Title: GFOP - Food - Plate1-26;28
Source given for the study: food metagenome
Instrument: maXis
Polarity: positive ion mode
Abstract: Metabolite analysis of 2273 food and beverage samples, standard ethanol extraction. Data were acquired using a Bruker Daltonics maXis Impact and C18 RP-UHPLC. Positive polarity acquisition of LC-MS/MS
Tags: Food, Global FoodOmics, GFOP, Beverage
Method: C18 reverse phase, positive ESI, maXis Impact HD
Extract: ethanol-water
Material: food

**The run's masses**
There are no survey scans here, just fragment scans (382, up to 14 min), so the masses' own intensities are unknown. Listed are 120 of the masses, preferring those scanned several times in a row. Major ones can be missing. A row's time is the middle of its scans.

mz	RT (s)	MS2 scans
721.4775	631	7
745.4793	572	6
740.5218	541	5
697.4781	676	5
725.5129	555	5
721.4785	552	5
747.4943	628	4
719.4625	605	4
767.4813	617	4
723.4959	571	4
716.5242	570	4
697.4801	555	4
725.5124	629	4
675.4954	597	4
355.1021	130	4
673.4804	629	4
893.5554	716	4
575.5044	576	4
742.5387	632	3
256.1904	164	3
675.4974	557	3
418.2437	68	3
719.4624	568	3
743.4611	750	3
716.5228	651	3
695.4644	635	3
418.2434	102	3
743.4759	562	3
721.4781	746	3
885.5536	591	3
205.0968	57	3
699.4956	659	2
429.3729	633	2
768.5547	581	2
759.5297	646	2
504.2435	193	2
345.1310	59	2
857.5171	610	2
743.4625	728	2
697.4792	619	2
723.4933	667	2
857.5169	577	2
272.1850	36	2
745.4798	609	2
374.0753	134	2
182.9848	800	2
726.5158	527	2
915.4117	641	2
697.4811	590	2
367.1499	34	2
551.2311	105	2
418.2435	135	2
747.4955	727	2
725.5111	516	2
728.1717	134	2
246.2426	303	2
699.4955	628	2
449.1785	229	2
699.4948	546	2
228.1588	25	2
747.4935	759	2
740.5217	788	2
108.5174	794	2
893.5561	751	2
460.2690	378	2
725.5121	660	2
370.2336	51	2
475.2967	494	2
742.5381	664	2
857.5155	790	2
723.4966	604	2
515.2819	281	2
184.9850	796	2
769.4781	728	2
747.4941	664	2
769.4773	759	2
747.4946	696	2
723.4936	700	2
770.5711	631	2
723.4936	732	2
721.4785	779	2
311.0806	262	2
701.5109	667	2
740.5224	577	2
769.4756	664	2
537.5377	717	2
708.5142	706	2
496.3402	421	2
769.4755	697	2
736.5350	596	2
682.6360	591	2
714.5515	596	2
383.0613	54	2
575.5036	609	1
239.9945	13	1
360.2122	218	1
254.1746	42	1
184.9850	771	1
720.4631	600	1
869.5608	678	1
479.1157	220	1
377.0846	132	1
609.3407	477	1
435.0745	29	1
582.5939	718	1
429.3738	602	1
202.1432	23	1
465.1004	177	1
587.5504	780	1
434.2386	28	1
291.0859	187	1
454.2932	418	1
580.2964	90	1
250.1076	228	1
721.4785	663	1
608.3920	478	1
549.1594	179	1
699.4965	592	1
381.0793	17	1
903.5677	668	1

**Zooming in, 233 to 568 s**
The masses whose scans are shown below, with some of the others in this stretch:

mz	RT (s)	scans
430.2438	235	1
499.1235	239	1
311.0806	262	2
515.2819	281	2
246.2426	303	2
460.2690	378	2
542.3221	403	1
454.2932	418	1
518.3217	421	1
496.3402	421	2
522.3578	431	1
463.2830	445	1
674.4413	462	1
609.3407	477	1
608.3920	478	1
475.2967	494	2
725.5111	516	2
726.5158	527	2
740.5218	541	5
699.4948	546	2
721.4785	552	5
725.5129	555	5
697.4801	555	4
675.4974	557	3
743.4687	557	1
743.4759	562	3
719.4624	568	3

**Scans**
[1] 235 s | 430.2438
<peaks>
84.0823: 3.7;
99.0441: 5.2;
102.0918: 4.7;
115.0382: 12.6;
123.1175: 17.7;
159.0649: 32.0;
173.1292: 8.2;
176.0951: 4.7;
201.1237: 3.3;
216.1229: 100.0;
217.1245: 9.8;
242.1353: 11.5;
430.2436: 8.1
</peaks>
[M+H]+ of C21H35NO8, probably COC(=O)CCC(=O)OCCN1C(C)(C)CC(OC(=O)CCC(=O)OC)CC1(C)C. Class: Carboxylic acids and derivatives.
Annotated peaks:
  99.0441: C5H7O2+
  102.0918: C5H12NO+
  115.0382: C5H7O3+ (*C(=O)CCC(=O)OC)
  123.1175: C9H15+
  159.0649: C7H11O4+ (*CCOC(=O)CCC(=O)OC)
  216.1229: C10H18NO4+
  430.2436: C21H36NO8+ precursor
Ranked candidates for C21H35NO8 [M+H]+:
  COC(=O)CCC(=O)OCCN1C(C)(C)CC(OC(=O)CCC(=O)OC)CC1(C)C: 0.78
  not listed: 0.22

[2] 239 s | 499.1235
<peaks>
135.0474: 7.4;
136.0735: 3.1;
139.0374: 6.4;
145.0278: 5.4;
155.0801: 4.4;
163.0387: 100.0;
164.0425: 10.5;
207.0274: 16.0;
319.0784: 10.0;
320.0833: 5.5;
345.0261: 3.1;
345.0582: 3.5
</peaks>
Tentatively Isochlorogenic acid A, O=C(C=Cc1ccc(O)c(O)c1)OC1CC(O)(C(=O)O)CC(OC(=O)C=Cc2ccc(O)c(O)c2)C1O (C25H24O12, [M+H-H2O]+). Class: Organooxygen compounds.
Annotated peaks:
  145.0278: C9H5O2+
  163.0387: C9H7O3+
  207.0274: C10H7O5+
  319.0784: C16H15O7+ (C9H8O4 lost)
Ranked candidates:
  Isochlorogenic acid A, O=C(C=Cc1ccc(O)c(O)c1)OC1CC(O)(C(=O)O)CC(OC(=O)C=Cc2ccc(O)c(O)c2)C1O as [M+H-H2O]+: 0.62
  3,4-di-O-caffeoylquinic acid, O=C(C=Cc1ccc(O)c(O)c1)OC1CC(O)(C(=O)O)CC(O)C1OC(=O)C=Cc1ccc(O)c(O)c1 as [M+H-H2O]+: 0.06
  Cynarin, O=C(C=Cc1ccc(O)c(O)c1)OC1CC(OC(=O)C=Cc2ccc(O)c(O)c2)(C(=O)O)CC(O)C1O as [M+H-H2O]+: 0.06
  3,4-Dicaffeoyl-1,5-quinolactone, O=C(C=Cc1ccc(O)c(O)c1)OC1CC2(O)CC(OC2=O)C1OC(=O)C=Cc1ccc(O)c(O)c1 as [M+H]+: 0.05
  not listed: 0.21

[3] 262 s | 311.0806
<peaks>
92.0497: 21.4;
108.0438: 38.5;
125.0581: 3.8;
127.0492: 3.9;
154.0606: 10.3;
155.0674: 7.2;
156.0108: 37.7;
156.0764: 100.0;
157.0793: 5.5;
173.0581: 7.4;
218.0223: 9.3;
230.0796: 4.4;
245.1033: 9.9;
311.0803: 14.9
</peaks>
[M+H]+ of C12H14N4O4S, probably Sulfadimethoxine, COc1cc(NS(=O)(=O)c2ccc(N)cc2)nc(OC)n1. Class: Benzene and substituted derivatives.
Annotated peaks:
  92.0497: C6H6N+ (*c1ccc(N)cc1)
  108.0438: C6H6NO+
  154.0606: C6H8N3O2+ (*Nc1cc(OC)nc(OC)n1)
  156.0108: C6H6NO2S+ (*S(=O)(=O)c1ccc(N)cc1)
  156.0764: C6H10N3O2+ (*Nc1cc(OC)nc(OC)n1)
  218.0223: C6H8N3O4S+ (*S(=O)(=O)Nc1cc(OC)nc(OC)n1)
  245.1033: C12H13N4O2+ (H2O2S lost)
  311.0803: C12H15N4O4S+ precursor
Ranked candidates for C12H14N4O4S [M+H]+:
  Sulfadimethoxine, COc1cc(NS(=O)(=O)c2ccc(N)cc2)nc(OC)n1: 0.79
  sulphamoprine, COc1cc(OC)nc(NS(=O)(=O)c2ccc(N)cc2)n1: 0.09
  Sulfadoxine, COc1ncnc(NS(=O)(=O)c2ccc(N)cc2)c1OC: 0.05
  not listed: 0.07

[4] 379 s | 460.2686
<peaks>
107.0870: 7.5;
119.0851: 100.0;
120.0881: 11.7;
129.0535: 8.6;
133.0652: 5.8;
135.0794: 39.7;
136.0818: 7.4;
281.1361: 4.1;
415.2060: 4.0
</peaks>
Ion formula probably C26H38NO6+. A better scan would help confirm this.
Annotated peaks:
  119.0851: C9H11+
  129.0535: C6H9O3+
  133.0652: C9H9O+
  135.0794: C9H11O+
  281.1361: C15H21O5+ (C11H17NO lost)

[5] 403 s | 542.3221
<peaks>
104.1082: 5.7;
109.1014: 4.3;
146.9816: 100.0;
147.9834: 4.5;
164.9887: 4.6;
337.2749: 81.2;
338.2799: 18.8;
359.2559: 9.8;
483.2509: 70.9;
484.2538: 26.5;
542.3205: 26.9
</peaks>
Likely formula C26H50NO7P ([M+Na]+, ion C26H50NNaO7P+).
Annotated peaks:
  109.1014: C8H13+
  146.9816: C2H5NaO4P+
  542.3205: C26H50NNaO7P+ precursor

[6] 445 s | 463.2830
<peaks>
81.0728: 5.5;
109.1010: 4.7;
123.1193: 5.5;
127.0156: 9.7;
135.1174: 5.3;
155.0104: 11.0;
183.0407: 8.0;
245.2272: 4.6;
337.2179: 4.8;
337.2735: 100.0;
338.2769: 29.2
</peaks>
[M+H]+ of C23H43O7P; a weak lead is CCCCCC=CCC=CCCCCCCCC(=O)OCC(O)COP(=O)(O)OCC or something close to it. Class: Glycerophospholipids.
Annotated peaks:
  109.1010: C8H13+
  127.0156: C2H8O4P+
  135.1174: C10H15+
  155.0104: C3H8O5P+
  183.0407: C5H12O5P+
  245.2272: C18H29+
  337.2735: C21H37O3+ (C2H7O4P lost)
Ranked candidates for C23H43O7P [M+H]+:
  CCCCCC=CCC=CCCCCCCCC(=O)OCC(O)COP(=O)(O)OCC: 0.41
  CCCCCC=CCC=CCCCCCCCC(=O)OC(CO)COP(=O)(O)OCC (in silico): 0.05
  not listed: 0.54

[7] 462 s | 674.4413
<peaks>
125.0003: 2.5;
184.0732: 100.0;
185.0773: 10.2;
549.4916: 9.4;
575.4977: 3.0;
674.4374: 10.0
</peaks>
Ion formula probably C35H65NO9P+. Class: Glycerophospholipids.
Annotated peaks:
  184.0732: C5H15NO4P+
  674.4374: C35H65NO9P+ precursor

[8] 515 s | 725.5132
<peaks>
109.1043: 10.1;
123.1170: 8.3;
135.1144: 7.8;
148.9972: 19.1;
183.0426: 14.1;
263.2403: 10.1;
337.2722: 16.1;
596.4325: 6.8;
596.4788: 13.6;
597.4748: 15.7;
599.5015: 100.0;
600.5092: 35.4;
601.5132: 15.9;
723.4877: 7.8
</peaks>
Likely formula C41H73O8P ([M+H]+, ion C41H74O8P+).
Annotated peaks:
  123.1170: C9H15+
  183.0426: C12H7O2+
  337.2722: C21H37O3+
  599.5015: C39H67O4+ (C2H7O4P lost)
  600.5092: C39H68O4+•

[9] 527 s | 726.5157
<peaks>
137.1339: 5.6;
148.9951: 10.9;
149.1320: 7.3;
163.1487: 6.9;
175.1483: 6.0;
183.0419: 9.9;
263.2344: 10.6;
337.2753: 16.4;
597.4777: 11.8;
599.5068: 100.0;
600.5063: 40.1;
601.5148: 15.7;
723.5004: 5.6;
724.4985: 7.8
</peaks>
Ion formula probably C41H74O8P+. What was isolated is the M+1 isotope of that ion.

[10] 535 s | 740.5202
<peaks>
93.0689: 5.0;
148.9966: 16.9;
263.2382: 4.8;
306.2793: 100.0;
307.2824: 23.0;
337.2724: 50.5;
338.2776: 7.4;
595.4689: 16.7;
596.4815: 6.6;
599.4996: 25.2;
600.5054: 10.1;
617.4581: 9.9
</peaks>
[M+H]+ of C41H74NO8P; a weak lead is LNAPE 18:2/N-18:2, CCCCCC=CCC=CCCCCCCCC(=O)NCCOP(=O)(O)OCC(O)COC(=O)CCCCCCCC=CCC=CCCCCC or something close to it.
Annotated peaks:
  93.0689: C7H9+
  263.2382: C18H31O+
  306.2793: C20H36NO+
  337.2724: C21H37O3+
  596.4815: C35H67NO4P+ (C6H8O4 lost)
  599.4996: C39H67O4+ (C2H8NO4P lost)

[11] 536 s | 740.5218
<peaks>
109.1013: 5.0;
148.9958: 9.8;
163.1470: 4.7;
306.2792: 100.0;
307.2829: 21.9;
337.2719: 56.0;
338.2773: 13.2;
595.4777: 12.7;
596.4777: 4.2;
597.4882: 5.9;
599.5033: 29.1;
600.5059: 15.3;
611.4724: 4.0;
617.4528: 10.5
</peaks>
[M+H]+ of C41H74NO8P; a weak lead is LNAPE 18:2/N-18:2, CCCCCC=CCC=CCCCCCCCC(=O)NCCOP(=O)(O)OCC(O)COC(=O)CCCCCCCC=CCC=CCCCCC or something close to it. Class: Glycerophospholipids.
Annotated peaks:
  109.1013: C8H13+
  163.1470: C12H19+
  306.2792: C20H36NO+
  337.2719: C21H37O3+
  596.4777: C35H67NO4P+ (C6H8O4 lost)
  597.4882: C39H65O4+
  599.5033: C39H67O4+ (C2H8NO4P lost)
  600.5059: C35H71NO4P+ (C6H4O4 lost)
  617.4528: C34H66O7P+ (C7H9NO lost)

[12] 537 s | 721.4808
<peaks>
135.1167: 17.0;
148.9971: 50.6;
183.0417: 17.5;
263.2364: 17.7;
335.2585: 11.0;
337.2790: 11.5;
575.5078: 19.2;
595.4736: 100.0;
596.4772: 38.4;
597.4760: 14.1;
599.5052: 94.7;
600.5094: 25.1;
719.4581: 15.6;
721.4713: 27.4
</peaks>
The ion is C39H71NaO8P+.

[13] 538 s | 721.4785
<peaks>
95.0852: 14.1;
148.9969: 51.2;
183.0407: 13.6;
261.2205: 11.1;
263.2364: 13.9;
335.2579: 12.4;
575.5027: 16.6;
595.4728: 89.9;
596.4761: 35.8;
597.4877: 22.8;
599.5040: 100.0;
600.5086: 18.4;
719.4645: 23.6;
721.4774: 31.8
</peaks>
Ion formula probably C39H71NaO8P+.

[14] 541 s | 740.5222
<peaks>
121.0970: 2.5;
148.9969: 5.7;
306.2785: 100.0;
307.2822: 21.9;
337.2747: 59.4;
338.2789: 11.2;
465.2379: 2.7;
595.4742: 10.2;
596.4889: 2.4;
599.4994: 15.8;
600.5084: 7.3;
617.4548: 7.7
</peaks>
[M+H]+ of C41H74NO8P; a weak lead is LNAPE 18:2/N-18:2, CCCCCC=CCC=CCCCCCCCC(=O)NCCOP(=O)(O)OCC(O)COC(=O)CCCCCCCC=CCC=CCCCCC or something close to it. Class: Glycerophospholipids.
Annotated peaks:
  306.2785: C20H36NO+
  337.2747: C21H37O3+
  595.4742: C39H63O4+
  599.4994: C39H67O4+ (C2H8NO4P lost)
  600.5084: C35H71NO4P+ (C6H4O4 lost)
  617.4548: C34H66O7P+ (C7H9NO lost)

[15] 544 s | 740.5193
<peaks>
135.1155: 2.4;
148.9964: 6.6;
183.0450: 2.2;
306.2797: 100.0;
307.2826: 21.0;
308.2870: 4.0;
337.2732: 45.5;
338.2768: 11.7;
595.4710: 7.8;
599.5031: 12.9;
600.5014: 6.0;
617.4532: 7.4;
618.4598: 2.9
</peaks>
[M+H]+ of C41H74NO8P; a weak lead is LNAPE 18:2/N-18:2, CCCCCC=CCC=CCCCCCCCC(=O)NCCOP(=O)(O)OCC(O)COC(=O)CCCCCCCC=CCC=CCCCCC or something close to it. Class: Glycerophospholipids.
Annotated peaks:
  306.2797: C20H36NO+
  337.2732: C21H37O3+
  599.5031: C39H67O4+ (C2H8NO4P lost)
  617.4532: C34H66O7P+ (C7H9NO lost)

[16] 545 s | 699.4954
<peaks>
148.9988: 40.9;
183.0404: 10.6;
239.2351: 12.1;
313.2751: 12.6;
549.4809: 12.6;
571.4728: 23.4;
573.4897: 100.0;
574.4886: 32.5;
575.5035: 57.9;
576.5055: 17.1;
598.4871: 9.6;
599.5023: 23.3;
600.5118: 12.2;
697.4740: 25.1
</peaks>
[M+H]+ of C39H71O8P; a weak lead is CCC=CCC=CCC=CCCCCCCCC(=O)OC(COC(=O)CCCCCCCCCCCCCCC)COP(=O)(O)OCC or something close to it. Class: Glycerophospholipids. A better scan would help confirm this.
Annotated peaks:
  148.9988: C4H6O4P+
  183.0404: C5H12O5P+
  239.2351: C16H31O+
  313.2751: C19H37O3+
  571.4728: C37H63O4+
  573.4897: C37H65O4+ (C2H7O4P lost)
  575.5035: C37H67O4+ (C2H5O4P lost)
  599.5023: C39H67O4+
  600.5118: C39H68O4+•

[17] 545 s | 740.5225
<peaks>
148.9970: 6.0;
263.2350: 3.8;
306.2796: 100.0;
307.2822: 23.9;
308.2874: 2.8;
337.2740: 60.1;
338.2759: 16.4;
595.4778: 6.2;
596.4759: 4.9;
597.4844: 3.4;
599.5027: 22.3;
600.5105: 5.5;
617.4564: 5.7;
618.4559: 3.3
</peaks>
[M+H]+ of C41H74NO8P; a weak lead is LNAPE 18:2/N-18:2, CCCCCC=CCC=CCCCCCCCC(=O)NCCOP(=O)(O)OCC(O)COC(=O)CCCCCCCC=CCC=CCCCCC or something close to it. Class: Glycerophospholipids.
Annotated peaks:
  306.2796: C20H36NO+
  337.2740: C21H37O3+
  599.5027: C39H67O4+ (C2H8NO4P lost)
  600.5105: C35H71NO4P+ (C6H4O4 lost)

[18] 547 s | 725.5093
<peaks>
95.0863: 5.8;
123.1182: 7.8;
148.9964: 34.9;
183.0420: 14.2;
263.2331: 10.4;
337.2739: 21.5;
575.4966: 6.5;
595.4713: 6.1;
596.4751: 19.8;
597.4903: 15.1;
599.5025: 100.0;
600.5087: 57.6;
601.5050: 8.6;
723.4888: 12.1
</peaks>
Likely formula C41H73O8P ([M+H]+, ion C41H74O8P+).
Annotated peaks:
  95.0863: C7H11+
  183.0420: C5H12O5P+
  337.2739: C21H37O3+
  597.4903: C39H65O4+
  599.5025: C39H67O4+ (C2H7O4P lost)
  600.5087: C39H68O4+•

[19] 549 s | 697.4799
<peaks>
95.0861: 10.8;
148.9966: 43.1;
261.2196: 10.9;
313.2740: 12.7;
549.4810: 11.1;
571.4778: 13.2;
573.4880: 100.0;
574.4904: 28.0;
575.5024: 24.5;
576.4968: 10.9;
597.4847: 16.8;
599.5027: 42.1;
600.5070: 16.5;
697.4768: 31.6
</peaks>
Likely formula C39H69O8P ([M+H]+, ion C39H70O8P+). Class: Glycerophospholipids.
Annotated peaks:
  95.0861: C7H11+
  261.2196: C18H29O+
  313.2740: C19H37O3+
  573.4880: C37H65O4+ (C2H5O4P lost)
  575.5024: C37H67O4+ (C2H3O4P lost)
  597.4847: C39H65O4+
  599.5027: C39H67O4+ (H3PO4 lost)
  697.4768: C39H70O8P+ precursor

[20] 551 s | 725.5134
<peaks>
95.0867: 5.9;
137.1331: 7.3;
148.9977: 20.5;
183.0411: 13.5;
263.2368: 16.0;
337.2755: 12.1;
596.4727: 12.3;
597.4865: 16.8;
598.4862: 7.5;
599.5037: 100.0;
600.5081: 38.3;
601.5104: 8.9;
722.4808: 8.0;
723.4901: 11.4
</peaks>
Likely formula C41H73O8P ([M+H]+, ion C41H74O8P+).
Annotated peaks:
  137.1331: C10H17+
  183.0411: C5H12O5P+
  263.2368: C18H31O+
  599.5037: C39H67O4+ (C2H7O4P lost)

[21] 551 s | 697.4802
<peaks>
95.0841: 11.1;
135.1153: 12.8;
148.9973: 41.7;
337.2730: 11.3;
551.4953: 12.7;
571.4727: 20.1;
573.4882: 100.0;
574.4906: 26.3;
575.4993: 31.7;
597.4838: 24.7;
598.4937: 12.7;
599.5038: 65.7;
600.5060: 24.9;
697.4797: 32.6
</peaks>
Likely formula C39H69O8P ([M+H]+, ion C39H70O8P+).
Annotated peaks:
  95.0841: C7H11+
  135.1153: C10H15+
  337.2730: C21H37O3+
  571.4727: C37H63O4+ (C2H7O4P lost)
  573.4882: C37H65O4+ (C2H5O4P lost)
  575.4993: C37H67O4+ (C2H3O4P lost)
  597.4838: C39H65O4+
  598.4937: C39H66O4+•
  599.5038: C39H67O4+ (H3PO4 lost)
  697.4797: C39H70O8P+ precursor

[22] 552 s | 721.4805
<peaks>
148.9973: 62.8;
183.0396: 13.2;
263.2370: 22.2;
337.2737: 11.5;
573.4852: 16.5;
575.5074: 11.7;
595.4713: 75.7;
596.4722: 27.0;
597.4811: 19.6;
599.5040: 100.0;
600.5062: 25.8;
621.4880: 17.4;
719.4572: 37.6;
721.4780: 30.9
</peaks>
The ion is C39H71NaO8P+. Class: Glycerophospholipids.
Annotated peaks:
  148.9973: C2H7NaO4P+
  263.2370: C18H31O+
  337.2737: C21H37O3+
  597.4811: C37H66NaO4+ (C2H5O4P lost)
  721.4780: C39H71NaO8P+ precursor

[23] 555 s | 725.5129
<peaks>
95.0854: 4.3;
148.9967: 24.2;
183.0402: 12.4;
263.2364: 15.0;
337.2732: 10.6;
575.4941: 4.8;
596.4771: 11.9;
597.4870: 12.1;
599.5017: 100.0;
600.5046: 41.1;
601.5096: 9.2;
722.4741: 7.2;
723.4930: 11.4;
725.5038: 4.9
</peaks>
Likely formula C41H73O8P ([M+H]+, ion C41H74O8P+).
Annotated peaks:
  95.0854: C7H11+
  183.0402: C5H12O5P+
  263.2364: C18H31O+
  337.2732: C21H37O3+
  599.5017: C39H67O4+ (C2H7O4P lost)
  725.5038: C41H74O8P+ precursor

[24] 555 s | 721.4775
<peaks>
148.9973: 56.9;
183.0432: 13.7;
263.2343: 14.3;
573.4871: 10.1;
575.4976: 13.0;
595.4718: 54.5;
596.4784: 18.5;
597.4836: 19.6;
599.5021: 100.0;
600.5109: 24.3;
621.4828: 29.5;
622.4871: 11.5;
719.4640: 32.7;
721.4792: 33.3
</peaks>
Likely formula C39H71O8P ([M+Na]+, ion C39H71NaO8P+).
Annotated peaks:
  148.9973: C2H7NaO4P+
  183.0432: C12H7O2+
  597.4836: C37H66NaO4+ (C2H5O4P lost)
  599.5021: C37H68NaO4+ (C2H3O4P lost)
  721.4792: C39H71NaO8P+ precursor

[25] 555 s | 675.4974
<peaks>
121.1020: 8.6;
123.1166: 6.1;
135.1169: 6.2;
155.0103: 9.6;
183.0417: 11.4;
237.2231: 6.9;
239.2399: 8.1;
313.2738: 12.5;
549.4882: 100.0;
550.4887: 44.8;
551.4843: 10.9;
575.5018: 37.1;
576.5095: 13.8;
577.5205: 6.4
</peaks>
[M+H]+ of C37H71O8P; a weak lead is CCCCCCCCCC=CCCCCCCCC(=O)OC(COC(=O)CCCCCCCCCCCC)COP(=O)(O)OCC or something close to it. Class: Glycerophospholipids.
Annotated peaks:
  121.1020: C9H13+
  123.1166: C9H15+
  135.1169: C10H15+
  155.0103: C3H8O5P+
  183.0417: C5H12O5P+
  313.2738: C19H37O3+
  549.4882: C35H65O4+ (C2H7O4P lost)
  575.5018: C37H67O4+
  576.5095: C37H68O4+•
  577.5205: C37H69O4+ (H3PO4 lost)

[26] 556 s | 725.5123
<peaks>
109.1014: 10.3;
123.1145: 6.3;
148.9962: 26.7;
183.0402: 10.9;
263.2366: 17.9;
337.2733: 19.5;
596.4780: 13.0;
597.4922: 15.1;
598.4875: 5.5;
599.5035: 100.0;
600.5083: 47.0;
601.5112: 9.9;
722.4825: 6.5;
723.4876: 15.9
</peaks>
Likely formula C41H73O8P ([M+H]+, ion C41H74O8P+).
Annotated peaks:
  109.1014: C8H13+
  183.0402: C5H12O5P+
  263.2366: C18H31O+
  337.2733: C21H37O3+
  599.5035: C39H67O4+ (C2H7O4P lost)

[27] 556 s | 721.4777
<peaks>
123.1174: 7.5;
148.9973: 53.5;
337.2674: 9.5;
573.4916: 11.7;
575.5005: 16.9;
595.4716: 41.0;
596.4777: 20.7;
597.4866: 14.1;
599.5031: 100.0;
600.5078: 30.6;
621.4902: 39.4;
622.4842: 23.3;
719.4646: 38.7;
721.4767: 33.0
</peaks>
[M+Na]+ of C39H71O8P; probably CCC=CCC=CCC=CCCCCCCCC(=O)OC(COC(=O)CCCCCCCCCCCCCCC)COP(=O)(O)OCC or a near isomer.
Annotated peaks:
  123.1174: C9H15+
  148.9973: C2H7NaO4P+
  597.4866: C37H66NaO4+ (C2H5O4P lost)
  599.5031: C37H68NaO4+ (C2H3O4P lost)
  721.4767: C39H71NaO8P+ precursor
Ranked candidates for C39H71O8P [M+Na]+:
  CCC=CCC=CCC=CCCCCCCCC(=O)OC(COC(=O)CCCCCCCCCCCCCCC)COP(=O)(O)OCC: 0.35
  CCCC=CCC=CCCCCCCCC(=O)OC(COC(=O)CCCCCCCC=CCCCCCCCC)COP(=O)(O)OCC: 0.04
  CCC=CCC=CCC=CCCCCCCCCCC(=O)OC(COC(=O)CCCCCCCCCCCCC)COP(=O)(O)OCC: 0.03
  not listed: 0.58

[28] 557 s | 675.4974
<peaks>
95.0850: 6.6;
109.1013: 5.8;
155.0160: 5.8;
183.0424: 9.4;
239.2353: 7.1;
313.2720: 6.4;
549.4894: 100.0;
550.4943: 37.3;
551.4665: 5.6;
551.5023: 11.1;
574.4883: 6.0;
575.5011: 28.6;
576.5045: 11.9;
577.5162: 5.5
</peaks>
[M+H]+ of C37H71O8P; a weak lead is CCCCCCCCCC=CCCCCCCCC(=O)OC(COC(=O)CCCCCCCCCCCC)COP(=O)(O)OCC or something close to it. Class: Glycerophospholipids.
Annotated peaks:
  95.0850: C7H11+
  109.1013: C8H13+
  239.2353: C16H31O+
  313.2720: C19H37O3+
  549.4894: C35H65O4+ (C2H7O4P lost)
  551.4665: C34H63O5+ (C3H9O3P lost)
  551.5023: C35H67O4+ (C2H5O4P lost)
  575.5011: C37H67O4+
  577.5162: C37H69O4+ (H3PO4 lost)

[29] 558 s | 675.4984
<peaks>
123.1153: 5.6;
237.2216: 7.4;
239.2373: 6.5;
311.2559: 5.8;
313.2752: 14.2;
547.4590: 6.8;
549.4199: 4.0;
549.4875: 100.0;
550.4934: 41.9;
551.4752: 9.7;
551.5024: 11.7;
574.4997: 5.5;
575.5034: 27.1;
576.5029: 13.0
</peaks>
[M+H]+ of C37H71O8P; a weak lead is CCCCCCCCCC=CCCCCCCCC(=O)OC(COC(=O)CCCCCCCCCCCC)COP(=O)(O)OCC or something close to it. Class: Glycerophospholipids.
Annotated peaks:
  123.1153: C9H15+
  237.2216: C16H29O+
  239.2373: C16H31O+
  311.2559: C19H35O3+
  549.4875: C35H65O4+ (C2H7O4P lost)
  551.4752: C31H68O5P+ (C6H4O3 lost)
  551.5024: C35H67O4+ (C2H5O4P lost)
  575.5034: C37H67O4+

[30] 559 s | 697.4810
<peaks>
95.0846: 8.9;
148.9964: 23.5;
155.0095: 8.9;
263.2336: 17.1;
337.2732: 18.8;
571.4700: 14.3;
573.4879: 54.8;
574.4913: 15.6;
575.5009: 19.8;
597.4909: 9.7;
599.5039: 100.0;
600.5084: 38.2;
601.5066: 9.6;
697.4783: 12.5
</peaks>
Comes out with scan 25, and together they fit one molecule, C37H71O8P, as [M+H]+ there and [M+Na]+ here. That would make the ion C37H71NaO8P+.
Annotated peaks:
  95.0846: C7H11+
  148.9964: C2H7NaO4P+
  263.2336: C16H32NaO+
  337.2732: C21H37O3+
  571.4700: C35H64NaO4+ (C2H7O4P lost)
  573.4879: C35H66NaO4+ (C2H5O4P lost)
  575.5009: C35H68NaO4+ (C2H3O4P lost)
  697.4783: C37H71NaO8P+ precursor

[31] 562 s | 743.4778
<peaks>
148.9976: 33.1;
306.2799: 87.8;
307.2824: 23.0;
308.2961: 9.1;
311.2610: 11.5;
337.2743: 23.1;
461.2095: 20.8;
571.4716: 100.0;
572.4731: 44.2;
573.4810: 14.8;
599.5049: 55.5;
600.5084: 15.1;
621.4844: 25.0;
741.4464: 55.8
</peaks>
Formula: undetermined. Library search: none.

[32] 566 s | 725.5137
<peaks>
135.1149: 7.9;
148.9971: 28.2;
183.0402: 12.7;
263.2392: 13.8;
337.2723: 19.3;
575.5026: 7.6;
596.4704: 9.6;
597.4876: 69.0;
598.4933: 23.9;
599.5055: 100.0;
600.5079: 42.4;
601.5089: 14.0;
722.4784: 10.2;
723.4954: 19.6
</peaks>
[M+H]+ of C41H73O8P; a weak lead is CCCCCC=CCC=CCCCCCCCC(=O)OCC(COP(=O)(O)OCC)OC(=O)CCCCCCCC=CCC=CCCCCC or something close to it. Class: Glycerophospholipids.
Annotated peaks:
  183.0402: C5H12O5P+
  337.2723: C21H37O3+
  575.5026: C37H67O4+ (C4H7O4P lost)
  599.5055: C39H67O4+ (C2H7O4P lost)

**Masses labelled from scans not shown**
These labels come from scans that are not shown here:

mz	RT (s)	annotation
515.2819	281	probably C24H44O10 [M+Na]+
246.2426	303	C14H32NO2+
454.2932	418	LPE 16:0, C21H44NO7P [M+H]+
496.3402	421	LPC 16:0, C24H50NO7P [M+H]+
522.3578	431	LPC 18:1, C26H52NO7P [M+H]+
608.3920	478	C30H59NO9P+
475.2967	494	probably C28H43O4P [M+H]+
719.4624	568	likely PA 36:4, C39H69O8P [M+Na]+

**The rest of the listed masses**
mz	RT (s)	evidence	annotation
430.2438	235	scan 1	likely COC(=O)CCC(=O)OCCN1C(C)(C)CC(OC(=O)CCC(=O)OC)CC1(C)C, C21H35NO8 [M+H]+, usually a lab contaminant
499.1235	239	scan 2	tentatively Isochlorogenic acid A, C25H24O12 [M+H-H2O]+
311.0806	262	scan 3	likely Sulfadimethoxine, C12H14N4O4S [M+H]+, often an added standard
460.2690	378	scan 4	tentatively C26H38NO6+
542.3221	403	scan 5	probably C26H50NO7P [M+Na]+
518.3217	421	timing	probably [M+Na]+ of the molecule that gives 496.3402 (LPC 16:0)
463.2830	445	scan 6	tentatively CCCCCC=CCC=CCCCCCCCC(=O)OCC(O)COP(=O)(O)OCC or an isomer, C23H43O7P [M+H]+
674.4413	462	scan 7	tentatively C35H65NO9P+
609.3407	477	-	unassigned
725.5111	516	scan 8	probably C41H73O8P [M+H]+
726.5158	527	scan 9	perhaps an isotope peak of C41H74O8P+
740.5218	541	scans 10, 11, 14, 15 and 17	tentatively LNAPE 18:2/N-18:2 or an isomer, C41H74NO8P [M+H]+
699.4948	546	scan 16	tentatively CCC=CCC=CCC=CCCCCCCCC(=O)OC(COC(=O)CCCCCCCCCCCCCCC)COP(=O)(O)OCC or an isomer, C39H71O8P [M+H]+
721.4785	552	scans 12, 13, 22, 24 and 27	likely CCC=CCC=CCC=CCCCCCCCC(=O)OC(COC(=O)CCCCCCCCCCCCCCC)COP(=O)(O)OCC or an isomer, C39H71O8P [M+Na]+
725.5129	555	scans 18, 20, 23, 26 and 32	tentatively CCCCCC=CCC=CCCCCCCCC(=O)OCC(COP(=O)(O)OCC)OC(=O)CCCCCCCC=CCC=CCCCCC or an isomer, C41H73O8P [M+H]+
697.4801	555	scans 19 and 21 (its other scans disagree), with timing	probably C39H69O8P [M+H]+, though it may just be [M+Na]+ of the molecule that gives 675.4974 (C37H71O8P)
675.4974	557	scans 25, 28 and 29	tentatively CCCCCCCCCC=CCCCCCCCC(=O)OC(COC(=O)CCCCCCCCCCCC)COP(=O)(O)OCC or an isomer, C37H71O8P [M+H]+
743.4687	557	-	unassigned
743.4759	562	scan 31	unassigned

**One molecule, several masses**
- At 421 s, 2 masses probably come from one molecule, LPC 16:0 (C24H50NO7P): 496.3402 [M+H]+ and 518.3217 [M+Na]+.